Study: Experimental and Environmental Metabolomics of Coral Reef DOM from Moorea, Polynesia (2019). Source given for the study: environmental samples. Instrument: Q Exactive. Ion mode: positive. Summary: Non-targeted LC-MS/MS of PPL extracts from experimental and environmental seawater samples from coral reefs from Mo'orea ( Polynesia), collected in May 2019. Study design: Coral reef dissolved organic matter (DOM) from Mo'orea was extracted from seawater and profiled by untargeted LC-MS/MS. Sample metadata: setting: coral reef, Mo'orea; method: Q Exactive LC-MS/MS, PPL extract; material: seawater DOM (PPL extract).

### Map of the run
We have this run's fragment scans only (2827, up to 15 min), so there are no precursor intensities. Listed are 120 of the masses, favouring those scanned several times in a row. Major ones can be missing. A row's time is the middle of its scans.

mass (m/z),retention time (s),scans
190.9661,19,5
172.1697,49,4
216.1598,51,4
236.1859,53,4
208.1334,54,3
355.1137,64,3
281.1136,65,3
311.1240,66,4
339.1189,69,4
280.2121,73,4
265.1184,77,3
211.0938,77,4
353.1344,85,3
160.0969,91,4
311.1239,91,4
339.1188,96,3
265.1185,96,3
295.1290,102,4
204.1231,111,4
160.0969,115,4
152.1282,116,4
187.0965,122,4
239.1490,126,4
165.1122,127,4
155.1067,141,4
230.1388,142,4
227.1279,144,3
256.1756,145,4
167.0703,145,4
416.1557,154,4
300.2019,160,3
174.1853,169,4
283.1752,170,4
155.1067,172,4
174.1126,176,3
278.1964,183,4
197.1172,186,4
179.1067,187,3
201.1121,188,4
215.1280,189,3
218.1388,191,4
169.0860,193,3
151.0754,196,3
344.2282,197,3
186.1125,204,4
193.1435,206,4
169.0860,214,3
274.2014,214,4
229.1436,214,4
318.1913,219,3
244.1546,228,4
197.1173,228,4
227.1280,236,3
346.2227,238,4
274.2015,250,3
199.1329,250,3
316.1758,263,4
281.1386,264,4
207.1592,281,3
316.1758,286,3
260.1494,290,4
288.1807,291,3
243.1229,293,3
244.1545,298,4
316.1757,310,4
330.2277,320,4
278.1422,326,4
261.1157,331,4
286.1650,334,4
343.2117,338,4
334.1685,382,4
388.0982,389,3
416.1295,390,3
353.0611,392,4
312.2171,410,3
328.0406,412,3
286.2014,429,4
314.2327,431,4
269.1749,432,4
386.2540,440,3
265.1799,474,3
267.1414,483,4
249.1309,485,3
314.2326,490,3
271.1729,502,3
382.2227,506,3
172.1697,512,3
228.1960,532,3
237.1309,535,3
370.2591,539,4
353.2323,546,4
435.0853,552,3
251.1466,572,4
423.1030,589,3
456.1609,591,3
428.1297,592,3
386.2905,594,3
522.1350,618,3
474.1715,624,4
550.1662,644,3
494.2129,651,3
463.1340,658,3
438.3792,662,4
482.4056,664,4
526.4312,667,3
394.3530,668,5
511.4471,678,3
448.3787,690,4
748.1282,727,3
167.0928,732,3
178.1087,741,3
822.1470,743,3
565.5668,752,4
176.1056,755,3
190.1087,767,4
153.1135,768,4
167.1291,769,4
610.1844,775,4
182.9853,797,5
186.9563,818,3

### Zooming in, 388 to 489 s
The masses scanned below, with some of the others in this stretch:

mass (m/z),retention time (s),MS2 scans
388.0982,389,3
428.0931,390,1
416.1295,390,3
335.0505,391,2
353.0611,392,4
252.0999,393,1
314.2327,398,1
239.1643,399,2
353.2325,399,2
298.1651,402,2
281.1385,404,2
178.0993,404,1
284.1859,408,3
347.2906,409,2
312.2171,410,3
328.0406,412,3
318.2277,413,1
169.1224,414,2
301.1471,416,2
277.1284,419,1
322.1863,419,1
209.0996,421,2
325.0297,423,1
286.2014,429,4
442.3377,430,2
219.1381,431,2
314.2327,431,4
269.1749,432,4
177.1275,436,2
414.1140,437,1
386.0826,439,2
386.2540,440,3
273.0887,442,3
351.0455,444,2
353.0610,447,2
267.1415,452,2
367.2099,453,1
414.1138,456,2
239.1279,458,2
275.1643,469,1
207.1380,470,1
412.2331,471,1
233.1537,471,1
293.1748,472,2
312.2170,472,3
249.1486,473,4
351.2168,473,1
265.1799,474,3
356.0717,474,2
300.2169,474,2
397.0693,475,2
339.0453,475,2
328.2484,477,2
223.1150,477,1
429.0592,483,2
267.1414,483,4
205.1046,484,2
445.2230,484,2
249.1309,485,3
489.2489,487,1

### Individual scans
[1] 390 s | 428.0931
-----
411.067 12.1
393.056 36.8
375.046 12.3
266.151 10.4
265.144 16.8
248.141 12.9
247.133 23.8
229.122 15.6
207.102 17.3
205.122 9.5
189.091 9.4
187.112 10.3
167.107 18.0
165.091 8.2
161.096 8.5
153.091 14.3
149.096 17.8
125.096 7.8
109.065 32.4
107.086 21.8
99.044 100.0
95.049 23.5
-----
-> Mass differences fit NH3 to 411.067, H2O + NH3 to 393.056. Small ions: 167.107 C10H15O2+, 165.091 C10H13O2+, 153.091 C9H13O2+, 125.096 C8H13O+, 109.065 C7H9O+, 107.086 C8H11+, 99.044 C5H7O2+, 95.049 C6H7O+. Ranked ion formulas (unconfirmed): C19H23ClNO6S+, score 0.11.

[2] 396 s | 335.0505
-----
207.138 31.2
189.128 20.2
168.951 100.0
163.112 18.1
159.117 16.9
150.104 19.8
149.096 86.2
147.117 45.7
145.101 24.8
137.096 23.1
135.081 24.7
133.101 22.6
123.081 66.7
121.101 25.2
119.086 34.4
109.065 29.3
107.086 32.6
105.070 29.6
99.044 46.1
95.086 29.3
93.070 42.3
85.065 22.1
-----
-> Small ions: 119.086 C9H11+, 109.065 C7H9O+, 107.086 C8H11+, 105.070 C8H9+, 99.044 C5H7O2+, 95.086 C7H11+, 93.070 C7H9+, 85.065 C5H9O+. Ranked ion formulas (unconfirmed): C17H16ClO3S+, score 0.20.

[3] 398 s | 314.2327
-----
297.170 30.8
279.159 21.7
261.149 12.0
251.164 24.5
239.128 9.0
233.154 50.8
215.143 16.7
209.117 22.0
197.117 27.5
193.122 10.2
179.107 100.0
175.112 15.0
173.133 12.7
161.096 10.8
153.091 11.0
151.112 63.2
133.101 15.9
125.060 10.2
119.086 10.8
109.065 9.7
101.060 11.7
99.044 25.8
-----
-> Likely formula C17H28O4 ([M+NH4]+, ion C17H32NO4+).
Annotated peaks:
99.044: C5H7O2+
101.060: C5H9O2+
109.065: C7H9O+
119.086: C9H11+
125.060: C7H9O2+ (C10H23NO2 lost)
151.112: C10H15O+ (C7H17NO3 lost)
153.091: C9H13O2+ (C8H19NO2 lost)
161.096: C11H13O+
197.117: C11H17O3+ (C6H15NO lost)
215.143: C15H19O+
233.154: C15H21O2+
251.164: C15H23O3+

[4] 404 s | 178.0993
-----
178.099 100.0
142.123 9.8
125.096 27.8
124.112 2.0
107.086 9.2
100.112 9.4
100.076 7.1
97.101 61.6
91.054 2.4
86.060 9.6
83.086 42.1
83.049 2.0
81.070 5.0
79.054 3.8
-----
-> [M+H]+ of C8H16ClNO; best candidate, uncertain: 8-chlorooctanamide, NC(=O)CCCCCCCCl.
Possible structures for C8H16ClNO [M+H]+ (probability):
8-chlorooctanamide, NC(=O)CCCCCCCCl, p=64%
other, p=36%
Annotated peaks:
79.054: C6H7+
81.070: C6H9+
83.086: C6H11+ (C2H6ClNO lost)
86.060: C4H8NO+ (C4H9Cl lost)
97.101: C7H13+ (CH4ClNO lost)
100.076: C5H10NO+ (C3H7Cl lost)
100.112: C6H14N+ (C2H3ClO lost)
142.123: C8H16NO+ (HCl lost)
178.099: precursor

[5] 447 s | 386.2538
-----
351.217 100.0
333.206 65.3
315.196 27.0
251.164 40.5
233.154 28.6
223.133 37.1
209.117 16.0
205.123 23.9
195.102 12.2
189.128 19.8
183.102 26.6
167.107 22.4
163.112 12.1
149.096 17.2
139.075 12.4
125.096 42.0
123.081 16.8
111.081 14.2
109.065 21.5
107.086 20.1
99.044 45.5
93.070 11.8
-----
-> Best ion formula, uncertain: C20H36NO6+.
Annotated peaks:
93.070: C7H9+
99.044: C5H7O2+
107.086: C8H11+
109.065: C7H9O+
111.081: C7H11O+
125.096: C8H13O+
139.075: C8H11O2+
163.112: C11H15O+
167.107: C10H15O2+
183.102: C10H15O3+
189.128: C13H17O+
195.102: C11H15O3+ (C9H21NO3 lost)
205.123: C13H17O2+
209.117: C12H17O3+ (C8H19NO3 lost)
223.133: C13H19O3+ (C7H17NO3 lost)
251.164: C15H23O3+ (C5H13NO3 lost)
315.196: C20H27O3+
333.206: C20H29O4+ (2 H2O + NH3 lost)
351.217: C20H31O5+ (H2O + NH3 lost)

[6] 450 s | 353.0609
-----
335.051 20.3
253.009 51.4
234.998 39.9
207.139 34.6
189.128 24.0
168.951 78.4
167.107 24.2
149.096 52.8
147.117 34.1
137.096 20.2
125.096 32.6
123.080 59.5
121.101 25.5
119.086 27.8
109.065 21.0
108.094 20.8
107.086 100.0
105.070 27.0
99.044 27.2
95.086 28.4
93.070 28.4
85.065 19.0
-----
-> Mass differences fit H2O to 335.051. Small ions: 147.117 C11H15+, 137.096 C9H13O+, 125.096 C8H13O+, 119.086 C9H11+, 109.065 C7H9O+, 107.086 C8H11+, 105.070 C8H9+, 99.044 C5H7O2+, 95.086 C7H11+, 93.070 C7H9+, 85.065 C5H9O+.

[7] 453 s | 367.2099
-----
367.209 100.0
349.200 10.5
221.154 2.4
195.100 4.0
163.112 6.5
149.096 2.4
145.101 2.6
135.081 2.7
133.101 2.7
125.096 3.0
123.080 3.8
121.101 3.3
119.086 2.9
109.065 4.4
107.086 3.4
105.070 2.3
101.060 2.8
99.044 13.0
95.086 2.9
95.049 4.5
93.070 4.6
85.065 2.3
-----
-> Best ion formula, uncertain: C18H32NaO6+. A better scan would help confirm this.
Annotated peaks:
85.065: C5H9O+
93.070: C7H9+
95.049: C6H7O+
95.086: C7H11+
99.044: C5H7O2+
101.060: C5H9O2+
105.070: C8H9+
107.086: C8H11+
109.065: C7H9O+
119.086: C9H11+
125.096: C8H13O+
145.101: C11H13+
163.112: C11H15O+
195.100: C9H16NaO3+ (C9H16O3 lost)
221.154: C14H21O2+
349.200: C18H30NaO5+ (H2O lost)
367.209: precursor

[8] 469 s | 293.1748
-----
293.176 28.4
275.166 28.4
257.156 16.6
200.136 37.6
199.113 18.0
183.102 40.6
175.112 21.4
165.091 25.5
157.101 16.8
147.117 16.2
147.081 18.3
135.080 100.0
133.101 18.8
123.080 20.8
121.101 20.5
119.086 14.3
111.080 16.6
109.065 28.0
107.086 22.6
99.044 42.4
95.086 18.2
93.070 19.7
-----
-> Composition C17H25O4+; not identified further.
Annotated peaks:
93.070: C7H9+
95.086: C7H11+ (C10H14O4 lost)
99.044: C5H7O2+ (C12H18O2 lost)
107.086: C8H11+ (C9H14O4 lost)
109.065: C7H9O+ (C10H16O3 lost)
111.080: C7H11O+ (C10H14O3 lost)
119.086: C9H11+ (C8H14O4 lost)
147.081: C10H11O+ (C7H14O3 lost)
147.117: C11H15+ (C6H10O4 lost)
157.101: C12H13+ (C5H12O4 lost)
165.091: C10H13O2+ (C7H12O2 lost)
175.112: C12H15O+ (C5H10O3 lost)
183.102: C10H15O3+ (C7H10O lost)
199.113: C14H15O+
293.176: precursor

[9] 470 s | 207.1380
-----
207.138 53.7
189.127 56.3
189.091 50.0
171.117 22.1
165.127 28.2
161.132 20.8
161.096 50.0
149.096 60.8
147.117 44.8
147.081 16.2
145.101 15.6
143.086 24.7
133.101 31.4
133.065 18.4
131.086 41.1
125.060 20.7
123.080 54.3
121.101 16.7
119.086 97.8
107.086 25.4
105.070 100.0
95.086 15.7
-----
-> Composition C13H19O2+; not identified further.
Annotated peaks:
95.086: C7H11+ (C6H8O2 lost)
105.070: C8H9+ (C5H10O2 lost)
107.086: C8H11+ (C5H8O2 lost)
119.086: C9H11+ (C4H8O2 lost)
125.060: C7H9O2+ (C6H10 lost)
131.086: C10H11+ (C3H8O2 lost)
133.065: C9H9O+ (C4H10O lost)
143.086: C11H11+
145.101: C11H13+ (C2H6O2 lost)
147.081: C10H11O+ (C3H8O lost)
147.117: C11H15+ (C2H4O2 lost)
161.096: C11H13O+ (C2H6O lost)
161.132: C12H17+ (CH2O2 lost)
165.127: C11H17O+ (C2H2O lost)
171.117: C13H15+ (2 H2O lost)
189.127: C13H17O+ (H2O lost)
207.138: precursor

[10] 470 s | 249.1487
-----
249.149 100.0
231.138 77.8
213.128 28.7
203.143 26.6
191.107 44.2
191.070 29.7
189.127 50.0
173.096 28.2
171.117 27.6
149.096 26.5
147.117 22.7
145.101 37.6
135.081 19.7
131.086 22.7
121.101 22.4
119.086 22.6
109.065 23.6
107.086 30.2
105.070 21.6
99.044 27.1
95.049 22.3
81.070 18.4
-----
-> Composition C15H21O3+; not identified further.
Annotated peaks:
81.070: C6H9+ (C9H12O3 lost)
95.049: C6H7O+ (C9H14O2 lost)
99.044: C5H7O2+ (C10H14O lost)
105.070: C8H9+ (C7H12O3 lost)
107.086: C8H11+ (C7H10O3 lost)
109.065: C7H9O+ (C8H12O2 lost)
119.086: C9H11+ (C6H10O3 lost)
131.086: C10H11+ (C5H10O3 lost)
145.101: C11H13+ (C4H8O3 lost)
147.117: C11H15+ (C4H6O3 lost)
171.117: C13H15+ (C2H6O3 lost)
173.096: C12H13O+ (C3H8O2 lost)
189.127: C13H17O+ (C2H4O2 lost)
191.070: C11H11O3+ (C4H10 lost)
191.107: C12H15O2+ (C3H6O lost)
203.143: C14H19O+ (CH2O2 lost)
213.128: C15H17O+ (2 H2O lost)
231.138: C15H19O2+ (H2O lost)
249.149: precursor

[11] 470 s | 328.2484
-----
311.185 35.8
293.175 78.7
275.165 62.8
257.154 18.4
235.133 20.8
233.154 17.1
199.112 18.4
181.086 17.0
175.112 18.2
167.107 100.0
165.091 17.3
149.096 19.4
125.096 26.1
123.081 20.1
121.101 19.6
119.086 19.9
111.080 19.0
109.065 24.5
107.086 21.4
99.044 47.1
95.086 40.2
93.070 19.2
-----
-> Best ion formula, uncertain: C18H34NO4+.
Annotated peaks:
93.070: C7H9+
95.086: C7H11+
99.044: C5H7O2+
107.086: C8H11+
109.065: C7H9O+
111.080: C7H11O+
119.086: C9H11+
125.096: C8H13O+
165.091: C10H13O2+
167.107: C10H15O2+ (C8H19NO2 lost)
175.112: C12H15O+
233.154: C15H21O2+

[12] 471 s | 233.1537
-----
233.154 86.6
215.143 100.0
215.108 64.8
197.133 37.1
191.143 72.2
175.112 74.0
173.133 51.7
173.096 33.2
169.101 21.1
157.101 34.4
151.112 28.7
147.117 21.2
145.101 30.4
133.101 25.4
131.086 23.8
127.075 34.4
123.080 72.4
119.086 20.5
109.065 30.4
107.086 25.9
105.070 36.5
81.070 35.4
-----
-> Composition C15H21O2+; not identified further.
Annotated peaks:
81.070: C6H9+ (C9H12O2 lost)
105.070: C8H9+ (C7H12O2 lost)
107.086: C8H11+ (C7H10O2 lost)
109.065: C7H9O+ (C8H12O lost)
119.086: C9H11+ (C6H10O2 lost)
127.075: C7H11O2+ (C8H10 lost)
131.086: C10H11+ (C5H10O2 lost)
145.101: C11H13+ (C4H8O2 lost)
147.117: C11H15+ (C4H6O2 lost)
151.112: C10H15O+ (C5H6O lost)
157.101: C12H13+ (C3H8O2 lost)
169.101: C13H13+
173.096: C12H13O+ (C3H8O lost)
173.133: C13H17+ (C2H4O2 lost)
175.112: C12H15O+ (C3H6O lost)
191.143: C13H19O+ (C2H2O lost)
197.133: C15H17+ (2 H2O lost)
215.143: C15H19O+ (H2O lost)
233.154: precursor

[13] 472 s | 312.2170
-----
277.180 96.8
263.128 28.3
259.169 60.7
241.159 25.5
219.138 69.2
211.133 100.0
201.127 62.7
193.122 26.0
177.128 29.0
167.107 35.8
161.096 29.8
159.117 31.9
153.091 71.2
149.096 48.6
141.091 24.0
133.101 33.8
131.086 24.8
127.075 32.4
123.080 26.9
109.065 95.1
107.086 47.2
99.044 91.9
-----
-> Likely formula C17H26O4 ([M+NH4]+, ion C17H30NO4+).
Annotated peaks:
99.044: C5H7O2+
107.086: C8H11+
109.065: C7H9O+
127.075: C7H11O2+ (C10H19NO2 lost)
131.086: C10H11+
141.091: C8H13O2+ (C9H17NO2 lost)
153.091: C9H13O2+ (C8H17NO2 lost)
159.117: C12H15+
161.096: C11H13O+
167.107: C10H15O2+ (C7H15NO2 lost)
177.128: C12H17O+ (C5H13NO3 lost)
193.122: C12H17O2+ (C5H13NO2 lost)
201.127: C14H17O+
211.133: C12H19O3+ (C5H11NO lost)
219.138: C14H19O2+
241.159: C17H21O+
259.169: C17H23O2+ (2 H2O + NH3 lost)
277.180: C17H25O3+ (H2O + NH3 lost)

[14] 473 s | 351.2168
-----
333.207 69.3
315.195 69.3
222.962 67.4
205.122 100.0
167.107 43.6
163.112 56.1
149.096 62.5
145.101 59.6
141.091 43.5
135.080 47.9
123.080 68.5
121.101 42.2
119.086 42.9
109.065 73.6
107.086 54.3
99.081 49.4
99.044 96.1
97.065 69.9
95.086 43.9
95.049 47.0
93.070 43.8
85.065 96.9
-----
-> Composition C20H31O5+; not identified further.
Annotated peaks:
85.065: C5H9O+
93.070: C7H9+
95.049: C6H7O+
95.086: C7H11+
97.065: C6H9O+
99.044: C5H7O2+
99.081: C6H11O+
107.086: C8H11+
109.065: C7H9O+
119.086: C9H11+
141.091: C8H13O2+
145.101: C11H13+
163.112: C11H15O+ (C9H16O4 lost)
167.107: C10H15O2+ (C10H16O3 lost)
205.122: C13H17O2+ (C7H14O3 lost)
315.195: C20H27O3+ (2 H2O lost)
333.207: C20H29O4+ (H2O lost)

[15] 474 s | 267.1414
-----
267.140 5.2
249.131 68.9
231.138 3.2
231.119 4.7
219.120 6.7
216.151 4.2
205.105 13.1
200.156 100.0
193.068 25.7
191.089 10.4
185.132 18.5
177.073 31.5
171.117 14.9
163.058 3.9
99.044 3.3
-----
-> Composition C15H23O2S+; not identified further.
Annotated peaks:
171.117: C13H15+
177.073: C11H13S+ (C4H10O2 lost)
185.132: C14H17+
191.089: C12H15S+ (C3H8O2 lost)
193.068: C11H13OS+ (C4H10O lost)
200.156: C15H20+•
205.105: C13H17S+ (C2H6O2 lost)
219.120: C14H19S+ (CH4O2 lost)
231.119: C15H19S+ (2 H2O lost)
249.131: C15H21OS+ (H2O lost)
267.140: precursor

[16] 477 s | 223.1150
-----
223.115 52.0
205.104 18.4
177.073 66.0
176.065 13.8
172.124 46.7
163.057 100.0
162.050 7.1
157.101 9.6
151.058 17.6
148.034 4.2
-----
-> Likely formula C13H18OS ([M+H]+, ion C13H19OS+).
Annotated peaks:
151.058: C9H11S+ (C4H8O lost)
157.101: C12H13+
163.057: C10H11S+ (C3H8O lost)
172.124: C13H16+•
176.065: C11H12S+•
177.073: C11H13S+ (C2H6O lost)
205.104: C13H17S+ (H2O lost)
223.115: precursor

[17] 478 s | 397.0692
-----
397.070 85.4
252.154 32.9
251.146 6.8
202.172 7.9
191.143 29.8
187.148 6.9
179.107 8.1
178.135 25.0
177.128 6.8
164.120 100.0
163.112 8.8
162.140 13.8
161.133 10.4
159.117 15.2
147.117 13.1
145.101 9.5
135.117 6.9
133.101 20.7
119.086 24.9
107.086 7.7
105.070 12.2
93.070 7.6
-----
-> Small ions: 163.112 C11H15O+, 161.133 C12H17+, 159.117 C12H15+, 147.117 C11H15+, 145.101 C11H13+, 135.117 C10H15+, 119.086 C9H11+, 107.086 C8H11+, 105.070 C8H9+, 93.070 C7H9+.

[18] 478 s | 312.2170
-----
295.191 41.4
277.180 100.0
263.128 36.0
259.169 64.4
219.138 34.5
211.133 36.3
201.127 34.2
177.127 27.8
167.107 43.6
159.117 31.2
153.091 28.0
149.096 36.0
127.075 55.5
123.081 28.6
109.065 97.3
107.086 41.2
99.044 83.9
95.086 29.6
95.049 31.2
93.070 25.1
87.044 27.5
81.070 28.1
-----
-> Likely formula C17H26O4 ([M+NH4]+, ion C17H30NO4+).
Annotated peaks:
81.070: C6H9+
87.044: C4H7O2+
93.070: C7H9+
95.049: C6H7O+
95.086: C7H11+
99.044: C5H7O2+
107.086: C8H11+
109.065: C7H9O+
127.075: C7H11O2+ (C10H19NO2 lost)
153.091: C9H13O2+ (C8H17NO2 lost)
159.117: C12H15+
167.107: C10H15O2+ (C7H15NO2 lost)
177.127: C12H17O+ (C5H13NO3 lost)
201.127: C14H17O+
211.133: C12H19O3+ (C5H11NO lost)
219.138: C14H19O2+
259.169: C17H23O2+ (2 H2O + NH3 lost)
277.180: C17H25O3+ (H2O + NH3 lost)
295.191: C17H27O4+ (NH3 lost)

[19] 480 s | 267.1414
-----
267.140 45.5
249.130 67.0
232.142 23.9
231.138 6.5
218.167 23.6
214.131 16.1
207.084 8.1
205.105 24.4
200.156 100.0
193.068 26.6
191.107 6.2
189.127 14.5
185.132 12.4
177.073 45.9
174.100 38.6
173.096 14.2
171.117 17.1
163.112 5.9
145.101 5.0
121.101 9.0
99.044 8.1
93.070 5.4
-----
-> Composition C15H23O2S+; not identified further.
Annotated peaks:
93.070: C7H9+ (C8H14O2S lost)
99.044: C5H7O2+ (C10H16S lost)
145.101: C11H13+ (C4H10O2S lost)
163.112: C11H15O+ (C4H8OS lost)
171.117: C13H15+
173.096: C12H13O+
177.073: C11H13S+ (C4H10O2 lost)
185.132: C14H17+
189.127: C13H17O+ (C2H6OS lost)
191.107: C12H15O2+ (C3H8S lost)
193.068: C11H13OS+ (C4H10O lost)
200.156: C15H20+•
205.105: C13H17S+ (C2H6O2 lost)
207.084: C12H15OS+ (C3H8O lost)
218.167: C15H22O+•
231.138: C15H19O2+
267.140: precursor

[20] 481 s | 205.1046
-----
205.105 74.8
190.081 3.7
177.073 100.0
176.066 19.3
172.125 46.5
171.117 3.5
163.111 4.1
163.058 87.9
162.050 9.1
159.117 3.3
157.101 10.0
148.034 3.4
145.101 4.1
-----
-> Composition C13H17S+; not identified further.
Annotated peaks:
145.101: C11H13+ (C2H4S lost)
157.101: C12H13+ (CH4S lost)
163.058: C10H11S+ (C3H6 lost)
172.125: C13H16+•
176.066: C11H12S+•
177.073: C11H13S+ (C2H4 lost)
205.105: precursor

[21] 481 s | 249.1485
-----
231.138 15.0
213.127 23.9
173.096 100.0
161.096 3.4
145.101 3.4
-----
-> Composition C15H21O3+; not identified further.
Annotated peaks:
173.096: C12H13O+ (C3H8O2 lost)
213.127: C15H17O+ (2 H2O lost)
231.138: C15H19O2+ (H2O lost)

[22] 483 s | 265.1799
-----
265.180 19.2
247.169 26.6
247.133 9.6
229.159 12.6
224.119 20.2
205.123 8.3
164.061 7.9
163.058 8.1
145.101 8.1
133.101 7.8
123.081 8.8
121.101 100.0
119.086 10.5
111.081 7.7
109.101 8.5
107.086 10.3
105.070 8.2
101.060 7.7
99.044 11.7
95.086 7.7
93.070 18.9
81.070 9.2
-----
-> Composition C16H25O3+; not identified further.
Annotated peaks:
81.070: C6H9+ (C10H16O3 lost)
93.070: C7H9+ (C9H16O3 lost)
95.086: C7H11+ (C9H14O3 lost)
99.044: C5H7O2+ (C11H18O lost)
101.060: C5H9O2+ (C11H16O lost)
105.070: C8H9+ (C8H16O3 lost)
107.086: C8H11+ (C8H14O3 lost)
109.101: C8H13+ (C8H12O3 lost)
111.081: C7H11O+ (C9H14O2 lost)
119.086: C9H11+ (C7H14O3 lost)
145.101: C11H13+ (C5H12O3 lost)
205.123: C13H17O2+ (C3H8O lost)
229.159: C16H21O+ (2 H2O lost)
247.169: C16H23O2+ (H2O lost)
265.180: precursor

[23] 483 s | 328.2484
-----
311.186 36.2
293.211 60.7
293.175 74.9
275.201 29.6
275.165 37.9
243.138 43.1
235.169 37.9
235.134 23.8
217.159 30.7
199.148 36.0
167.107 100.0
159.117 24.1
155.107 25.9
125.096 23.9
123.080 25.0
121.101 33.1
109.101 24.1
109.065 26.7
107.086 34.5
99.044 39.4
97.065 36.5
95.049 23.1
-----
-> Likely formula C18H30O4 ([M+NH4]+, ion C18H34NO4+).
Annotated peaks:
95.049: C6H7O+
97.065: C6H9O+
99.044: C5H7O2+
107.086: C8H11+
109.065: C7H9O+
109.101: C8H13+
125.096: C8H13O+
155.107: C9H15O2+ (C9H19NO2 lost)
159.117: C12H15+
167.107: C10H15O2+ (C8H19NO2 lost)
199.148: C15H19+
217.159: C15H21O+
235.169: C15H23O2+
275.201: C18H27O2+ (2 H2O + NH3 lost)
293.211: C18H29O3+ (H2O + NH3 lost)

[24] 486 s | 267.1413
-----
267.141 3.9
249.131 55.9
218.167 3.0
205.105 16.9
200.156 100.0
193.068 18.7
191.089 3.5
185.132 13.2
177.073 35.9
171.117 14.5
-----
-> Composition C15H23O2S+; not identified further.
Annotated peaks:
171.117: C13H15+
177.073: C11H13S+ (C4H10O2 lost)
185.132: C14H17+
193.068: C11H13OS+ (C4H10O lost)
200.156: C15H20+•
205.105: C13H17S+ (C2H6O2 lost)
249.131: C15H21OS+ (H2O lost)
267.141: precursor

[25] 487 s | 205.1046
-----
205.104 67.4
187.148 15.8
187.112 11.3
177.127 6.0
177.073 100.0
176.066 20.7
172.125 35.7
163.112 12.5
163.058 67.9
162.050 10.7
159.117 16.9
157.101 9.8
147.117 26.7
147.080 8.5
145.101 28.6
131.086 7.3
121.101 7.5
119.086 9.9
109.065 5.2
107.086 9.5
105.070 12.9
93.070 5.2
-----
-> Composition C13H17S+; not identified further.
Annotated peaks:
93.070: C7H9+ (C6H8S lost)
105.070: C8H9+ (C5H8S lost)
107.086: C8H11+ (C5H6S lost)
119.086: C9H11+ (C4H6S lost)
131.086: C10H11+ (C3H6S lost)
145.101: C11H13+ (C2H4S lost)
147.117: C11H15+ (C2H2S lost)
157.101: C12H13+ (CH4S lost)
159.117: C12H15+ (CH2S lost)
162.050: C10H10S+•
163.058: C10H11S+ (C3H6 lost)
172.125: C13H16+•
176.066: C11H12S+•
177.073: C11H13S+ (C2H4 lost)
205.104: precursor

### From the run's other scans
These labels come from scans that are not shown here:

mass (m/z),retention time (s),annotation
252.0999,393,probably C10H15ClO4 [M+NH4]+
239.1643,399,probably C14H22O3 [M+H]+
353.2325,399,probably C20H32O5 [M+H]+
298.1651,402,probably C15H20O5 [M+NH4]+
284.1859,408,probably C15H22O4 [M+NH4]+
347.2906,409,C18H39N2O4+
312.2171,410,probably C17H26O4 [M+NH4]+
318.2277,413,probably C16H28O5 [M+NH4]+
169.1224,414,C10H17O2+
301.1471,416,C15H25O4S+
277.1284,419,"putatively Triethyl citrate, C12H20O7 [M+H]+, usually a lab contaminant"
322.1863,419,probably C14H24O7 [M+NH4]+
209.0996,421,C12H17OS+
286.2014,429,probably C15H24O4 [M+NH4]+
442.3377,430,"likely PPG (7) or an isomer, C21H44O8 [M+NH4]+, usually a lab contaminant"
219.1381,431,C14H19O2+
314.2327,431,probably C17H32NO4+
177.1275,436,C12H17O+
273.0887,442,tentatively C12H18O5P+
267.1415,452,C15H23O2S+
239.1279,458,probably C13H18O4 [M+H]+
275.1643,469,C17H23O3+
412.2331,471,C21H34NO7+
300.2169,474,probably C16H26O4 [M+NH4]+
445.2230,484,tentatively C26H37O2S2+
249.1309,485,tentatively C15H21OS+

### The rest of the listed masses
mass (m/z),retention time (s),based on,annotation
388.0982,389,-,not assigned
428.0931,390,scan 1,not assigned
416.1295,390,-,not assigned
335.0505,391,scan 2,not assigned
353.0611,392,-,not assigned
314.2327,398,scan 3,probably C17H28O4 [M+NH4]+
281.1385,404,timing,probably [M+H]+ of the molecule that gives 298.1651 (C15H20O5)
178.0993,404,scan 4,"tentatively 8-chlorooctanamide, C8H16ClNO [M+H]+"
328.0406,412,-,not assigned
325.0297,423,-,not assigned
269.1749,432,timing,probably [M+H]+ of the molecule that gives 286.2014 (C15H24O4)
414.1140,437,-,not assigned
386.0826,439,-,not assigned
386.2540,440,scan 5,tentatively C20H36NO6+
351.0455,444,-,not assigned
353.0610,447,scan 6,not assigned
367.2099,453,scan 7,tentatively C18H32NaO6+
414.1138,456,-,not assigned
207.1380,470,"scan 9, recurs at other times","C13H19O2+ (perhaps background, or a peak's tail)"
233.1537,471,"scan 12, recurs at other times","C15H21O2+ (perhaps background, or a peak's tail)"
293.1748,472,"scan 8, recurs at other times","C17H25O4+ (perhaps background, or a peak's tail)"
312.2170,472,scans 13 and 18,probably C17H26O4 [M+NH4]+
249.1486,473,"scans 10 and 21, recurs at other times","C15H21O3+ (perhaps background, or a peak's tail)"
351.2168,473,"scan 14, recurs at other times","C20H31O5+ (perhaps background, or a peak's tail)"
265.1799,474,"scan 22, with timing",probably [M+H-H2O]+ of the molecule that gives 300.2169 (C16H26O4)
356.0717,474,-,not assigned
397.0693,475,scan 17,not assigned
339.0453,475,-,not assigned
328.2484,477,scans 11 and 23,probably C18H30O4 [M+NH4]+
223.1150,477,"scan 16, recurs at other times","probably C13H18OS [M+H]+ (perhaps background, or a peak's tail)"
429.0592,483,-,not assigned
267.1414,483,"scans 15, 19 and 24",C15H23O2S+
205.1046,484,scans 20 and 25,C13H17S+
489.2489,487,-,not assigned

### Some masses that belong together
- At 402 s, 2 masses probably come from one molecule, C15H20O5: 298.1651 [M+NH4]+ and 281.1385 [M+H]+.
- At 429 s, 2 masses probably come from one molecule, C15H24O4: 286.2014 [M+NH4]+ and 269.1749 [M+H]+.
- At 474 s, 2 masses probably come from one molecule, C16H26O4: 300.2169 [M+NH4]+ and 265.1799 [M+H-H2O]+.